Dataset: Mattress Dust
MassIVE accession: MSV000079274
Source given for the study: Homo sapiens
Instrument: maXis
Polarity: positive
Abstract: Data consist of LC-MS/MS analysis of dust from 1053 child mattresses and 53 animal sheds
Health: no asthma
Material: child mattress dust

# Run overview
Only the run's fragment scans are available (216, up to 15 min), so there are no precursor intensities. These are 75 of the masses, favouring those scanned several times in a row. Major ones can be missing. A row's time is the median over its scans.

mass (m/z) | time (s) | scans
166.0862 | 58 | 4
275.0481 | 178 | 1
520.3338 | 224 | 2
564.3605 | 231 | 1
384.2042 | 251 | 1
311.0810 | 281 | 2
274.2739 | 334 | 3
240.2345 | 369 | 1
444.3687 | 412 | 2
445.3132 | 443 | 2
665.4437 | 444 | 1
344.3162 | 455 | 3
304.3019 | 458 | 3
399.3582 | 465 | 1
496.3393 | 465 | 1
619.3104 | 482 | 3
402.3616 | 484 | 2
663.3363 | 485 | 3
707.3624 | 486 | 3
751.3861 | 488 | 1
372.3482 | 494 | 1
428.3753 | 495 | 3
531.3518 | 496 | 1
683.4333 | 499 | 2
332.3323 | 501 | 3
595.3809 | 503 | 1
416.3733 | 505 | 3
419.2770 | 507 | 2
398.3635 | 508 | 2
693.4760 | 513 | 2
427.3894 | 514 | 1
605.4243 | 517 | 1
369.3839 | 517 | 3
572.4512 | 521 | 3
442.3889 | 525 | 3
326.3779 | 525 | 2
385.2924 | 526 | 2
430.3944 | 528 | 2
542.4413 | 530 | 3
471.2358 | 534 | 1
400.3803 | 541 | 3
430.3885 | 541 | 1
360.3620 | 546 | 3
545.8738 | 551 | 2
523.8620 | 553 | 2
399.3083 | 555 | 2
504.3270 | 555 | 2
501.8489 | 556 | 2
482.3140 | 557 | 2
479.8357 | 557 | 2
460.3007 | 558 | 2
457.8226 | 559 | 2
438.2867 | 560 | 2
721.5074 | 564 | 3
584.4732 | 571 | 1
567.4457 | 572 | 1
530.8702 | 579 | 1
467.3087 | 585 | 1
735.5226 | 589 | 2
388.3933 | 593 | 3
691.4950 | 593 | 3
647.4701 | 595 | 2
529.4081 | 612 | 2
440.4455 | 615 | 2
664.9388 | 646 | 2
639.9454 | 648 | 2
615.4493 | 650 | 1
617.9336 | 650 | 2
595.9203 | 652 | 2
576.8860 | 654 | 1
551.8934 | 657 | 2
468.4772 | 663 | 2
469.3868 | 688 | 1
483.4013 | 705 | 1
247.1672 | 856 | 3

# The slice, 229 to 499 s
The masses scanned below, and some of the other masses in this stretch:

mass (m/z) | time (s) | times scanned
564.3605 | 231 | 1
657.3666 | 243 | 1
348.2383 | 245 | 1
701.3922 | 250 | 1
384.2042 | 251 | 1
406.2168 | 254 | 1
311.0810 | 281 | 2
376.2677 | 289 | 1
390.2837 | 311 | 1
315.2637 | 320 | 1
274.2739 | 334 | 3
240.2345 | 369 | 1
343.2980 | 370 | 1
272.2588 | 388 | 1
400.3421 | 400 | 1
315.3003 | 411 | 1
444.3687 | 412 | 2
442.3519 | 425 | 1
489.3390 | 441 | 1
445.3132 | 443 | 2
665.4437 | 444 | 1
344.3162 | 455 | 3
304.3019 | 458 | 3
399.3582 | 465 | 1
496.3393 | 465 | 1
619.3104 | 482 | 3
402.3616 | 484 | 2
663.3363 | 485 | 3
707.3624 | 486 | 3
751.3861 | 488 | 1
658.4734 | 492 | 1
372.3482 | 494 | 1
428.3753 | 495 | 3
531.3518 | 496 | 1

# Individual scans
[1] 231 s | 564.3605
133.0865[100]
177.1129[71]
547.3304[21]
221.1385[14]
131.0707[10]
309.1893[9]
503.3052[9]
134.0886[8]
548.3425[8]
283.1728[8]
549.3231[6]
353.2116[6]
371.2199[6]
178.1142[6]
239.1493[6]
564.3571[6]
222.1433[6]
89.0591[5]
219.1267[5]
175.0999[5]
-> [M+NH4]+ of C24H50O13, probably dodecaethylene glycol, OCCOCCOCCOCCOCCOCCOCCOCCOCCOCCOCCOCCO. Likely class: Organooxygen compounds.
Candidates for C24H50O13 [M+NH4]+, with the chance of each:
- 81% dodecaethylene glycol, OCCOCCOCCOCCOCCOCCOCCOCCOCCOCCOCCOCCO
- 19% not listed
Peak assignments:
- 89.0591 C4H9O2+ (*CCOCCO)
- 131.0707 C6H11O3+
- 133.0865 C6H13O3+ (*CCOCCOCCO)
- 177.1129 C8H17O4+ (*CCOCCOCCOCCO)
- 221.1385 C10H21O5+ (*CCOCCOCCOCCOCCO)
- 239.1493 C10H23O6+ (*OCCOCCOCCOCCOCCO)
- 283.1728 C12H27O7+ (*OCCOCCOCCOCCOCCOCCO)
- 309.1893 C14H29O7+ (*CCOCCOCCOCCOCCOCCOCCO)
- 503.3052 C22H47O12+ (*OCCOCCOCCOCCOCCOCCOCCOCCOCCOCCOCCO)
- 547.3304 C24H51O13+ loss of NH3
- 564.3571 C24H54NO13+ (precursor)

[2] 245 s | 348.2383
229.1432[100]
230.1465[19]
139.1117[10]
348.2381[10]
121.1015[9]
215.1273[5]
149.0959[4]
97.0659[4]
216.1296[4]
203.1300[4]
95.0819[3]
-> Tentative composition C17H34NO6+.
Peak assignments:
- 121.1015 C9H13+
- 139.1117 C9H15O+
- 149.0959 C10H13O+
- 215.1273 C11H19O4+
- 229.1432 C12H21O4+
- 348.2381 C17H34NO6+ (precursor)

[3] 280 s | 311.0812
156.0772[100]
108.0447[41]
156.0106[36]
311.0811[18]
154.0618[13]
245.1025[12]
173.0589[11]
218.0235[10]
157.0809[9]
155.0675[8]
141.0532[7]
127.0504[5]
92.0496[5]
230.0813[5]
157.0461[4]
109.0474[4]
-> [M+H]+ of C12H14N4O4S, probably Sulfadimethoxine, COc1cc(NS(=O)(=O)c2ccc(N)cc2)nc(OC)n1. Likely class: Benzene and substituted derivatives.
Candidates for C12H14N4O4S [M+H]+, with the chance of each:
- 78% Sulfadimethoxine, COc1cc(NS(=O)(=O)c2ccc(N)cc2)nc(OC)n1
- 9% sulphamoprine, COc1cc(OC)nc(NS(=O)(=O)c2ccc(N)cc2)n1
- 5% Sulfadoxine, COc1ncnc(NS(=O)(=O)c2ccc(N)cc2)c1OC
- 8% not listed
Peak assignments:
- 92.0496 C6H6N+ (*c1ccc(N)cc1)
- 108.0447 C6H6NO+
- 127.0504 C5H7N2O2+
- 154.0618 C6H8N3O2+ (*Nc1cc(OC)nc(OC)n1)
- 156.0106 C6H6NO2S+ (*S(=O)(=O)c1ccc(N)cc1)
- 156.0772 C6H10N3O2+ (*Nc1cc(OC)nc(OC)n1)
- 218.0235 C6H8N3O4S+ (*S(=O)(=O)Nc1cc(OC)nc(OC)n1)
- 245.1025 C12H13N4O2+ loss of H2O2S
- 311.0811 C12H15N4O4S+ (precursor)

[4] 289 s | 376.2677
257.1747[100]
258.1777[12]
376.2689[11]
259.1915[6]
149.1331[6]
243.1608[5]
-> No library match. Candidate ion formulas, none certain: C19H38NO6+, score 0.51. Under C19H38NO6+: assigned product ions: 259.1915 C14H27O4+, 257.1747 C14H25O4+, 243.1608 C13H23O4+, 149.1331 C11H17+.

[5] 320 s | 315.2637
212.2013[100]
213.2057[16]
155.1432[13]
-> [M+H]+ of C17H34N2O3; best candidate, uncertain: 2-[3-(decanoylamino)propyl-dimethylazaniumyl]acetate, CCCCCCCCCC(=O)NCCC[N+](C)(C)CC(=O)[O-].
Candidates for C17H34N2O3 [M+H]+, with the chance of each:
- 54% 2-[3-(decanoylamino)propyl-dimethylazaniumyl]acetate, CCCCCCCCCC(=O)NCCC[N+](C)(C)CC(=O)[O-]
- 46% not listed
Peak assignments:
- 155.1432 C10H19O+
- 212.2013 C13H26NO+

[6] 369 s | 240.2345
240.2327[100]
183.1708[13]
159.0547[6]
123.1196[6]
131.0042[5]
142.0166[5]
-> Tentative composition C15H30NO+. A better scan would help confirm this.

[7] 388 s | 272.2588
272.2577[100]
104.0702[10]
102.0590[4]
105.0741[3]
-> Tentative composition C16H34NO2+. A better scan would help confirm this.
Candidates for C16H33NO2 [M+H]+, with the chance of each:
- 12% 2-(Dodecyldimethylammonio)acetate, CCCCCCCCCCCC[N+](C)(C)CC(=O)[O-]
- 88% not listed
Peak assignments:
- 104.0702 C4H10NO2+
- 272.2577 C16H34NO2+ (precursor)

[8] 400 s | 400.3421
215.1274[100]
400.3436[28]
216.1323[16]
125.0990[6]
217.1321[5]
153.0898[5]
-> Tentative composition C23H46NO4+.
Peak assignments:
- 153.0898 C9H13O2+
- 215.1274 C11H19O4+
- 400.3436 C23H46NO4+ (precursor)

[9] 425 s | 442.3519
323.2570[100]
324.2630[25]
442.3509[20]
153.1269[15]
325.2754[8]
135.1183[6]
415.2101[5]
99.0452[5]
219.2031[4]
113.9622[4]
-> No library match. Candidate ion formulas, none certain: C25H48NO5+, score 0.75. Under C25H48NO5+: peaks explained: 325.2754 C20H37O3+, 323.2570 C20H35O3+, 153.1269 C10H17O+, 135.1183 C10H15+, 99.0452 C5H7O2+.

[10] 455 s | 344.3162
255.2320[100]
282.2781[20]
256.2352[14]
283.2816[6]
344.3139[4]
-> Tentative composition C20H42NO3+.
Peak assignments:
- 255.2320 C16H31O2+ loss of C4H11NO
- 282.2781 C18H36NO+ loss of C2H6O2
- 344.3139 C20H42NO3+ (precursor)

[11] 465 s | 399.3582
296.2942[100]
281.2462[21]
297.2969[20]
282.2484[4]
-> Likely pendecamaine, CCCCCCCCCCCCCCCC(=O)NCCC[N+](C)(C)CC(=O)[O-] or a close isomer (C23H46N2O3, [M+H]+). Likely class: Carboxylic acids and derivatives.
Peak assignments:
- 281.2462 C18H33O2+
- 296.2942 C19H38NO+

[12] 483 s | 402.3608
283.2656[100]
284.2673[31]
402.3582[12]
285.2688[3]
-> Tentative composition C23H48NO4+.
Candidates for C23H48NO4 [M]+, with the chance of each:
- 47% 2-hexadecanoyloxyethyl-bis(2-hydroxyethyl)-methylazanium, CCCCCCCCCCCCCCCC(=O)OCC[N+](C)(CCO)CCO
- 53% not listed
Peak assignments:
- 283.2656 C18H35O2+
- 402.3582 C23H48NO4+ (precursor)

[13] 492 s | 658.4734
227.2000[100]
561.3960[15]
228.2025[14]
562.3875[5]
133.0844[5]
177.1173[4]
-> Likely CCCCCCCCCCCC(=O)OCCOCCOCCOCCOCCOCCOCCOCCOCCOCCO or a close isomer (C32H64O12, [M+NH4]+).
Peak assignments:
- 133.0844 C6H13O3+
- 227.2000 C14H27O2+
- 561.3960 C30H57O9+

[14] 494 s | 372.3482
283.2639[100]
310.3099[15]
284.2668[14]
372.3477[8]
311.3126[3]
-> Ion C22H46NO3+, likely [M+H]+ of C22H45NO3; structure open.
Candidates for C22H46NO3 [M]+, with the chance of each:
- 11% 2-hexadecanoyloxyethyl-(2-hydroxyethyl)-dimethylazanium, CCCCCCCCCCCCCCCC(=O)OCC[N+](C)(C)CCO
- 89% not listed
Peak assignments:
- 283.2639 C18H35O2+ loss of C4H11NO
- 310.3099 C20H40NO+ loss of C2H6O2
- 372.3477 C22H46NO3+ (precursor)

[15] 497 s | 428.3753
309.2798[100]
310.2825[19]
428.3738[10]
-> [M]+ of C25H50NO4; a weak lead is CCCCCCCCC=CCCCCCCCC(=O)OCC[N+](C)(CCO)CCO or something close to it.
Peak assignments:
- 309.2798 C20H37O2+
- 428.3738 C25H50NO4+ (precursor)

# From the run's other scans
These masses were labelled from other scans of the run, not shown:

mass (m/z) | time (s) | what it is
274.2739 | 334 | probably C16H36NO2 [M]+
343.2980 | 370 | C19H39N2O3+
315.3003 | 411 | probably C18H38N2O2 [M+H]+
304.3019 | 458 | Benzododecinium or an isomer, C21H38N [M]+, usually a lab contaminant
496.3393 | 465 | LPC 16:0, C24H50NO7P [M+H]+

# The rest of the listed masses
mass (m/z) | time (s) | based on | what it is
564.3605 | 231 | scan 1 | likely dodecaethylene glycol, C24H50O13 [M+NH4]+, usually a lab contaminant
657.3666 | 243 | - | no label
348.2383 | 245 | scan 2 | tentatively C17H34NO6+
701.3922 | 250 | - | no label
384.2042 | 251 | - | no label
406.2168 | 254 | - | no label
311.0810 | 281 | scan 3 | likely Sulfadimethoxine, C12H14N4O4S [M+H]+, often an added standard
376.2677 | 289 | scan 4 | no label
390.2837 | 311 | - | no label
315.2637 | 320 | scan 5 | tentatively 2-[3-(decanoylamino)propyl-dimethylazaniumyl]acetate, C17H34N2O3 [M+H]+, usually a lab contaminant
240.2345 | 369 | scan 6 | tentatively C15H30NO+
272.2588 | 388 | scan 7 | tentatively C16H34NO2+
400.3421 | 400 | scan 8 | tentatively C23H46NO4+
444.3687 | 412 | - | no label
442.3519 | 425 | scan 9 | no label
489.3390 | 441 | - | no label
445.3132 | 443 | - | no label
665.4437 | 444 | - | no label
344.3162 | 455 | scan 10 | tentatively C20H42NO3+
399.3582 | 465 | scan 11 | likely pendecamaine or an isomer, C23H46N2O3 [M+H]+, usually a lab contaminant
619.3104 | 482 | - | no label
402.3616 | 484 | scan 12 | tentatively C23H48NO4+
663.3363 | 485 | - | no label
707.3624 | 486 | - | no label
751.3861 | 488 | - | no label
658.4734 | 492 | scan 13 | likely CCCCCCCCCCCC(=O)OCCOCCOCCOCCOCCOCCOCCOCCOCCOCCO or an isomer, C32H64O12 [M+NH4]+, usually a lab contaminant
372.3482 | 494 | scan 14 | probably C22H45NO3 [M+H]+
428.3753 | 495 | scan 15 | tentatively CCCCCCCCC=CCCCCCCCC(=O)OCC[N+](C)(CCO)CCO or an isomer, C25H50NO4 [M]+, usually a lab contaminant
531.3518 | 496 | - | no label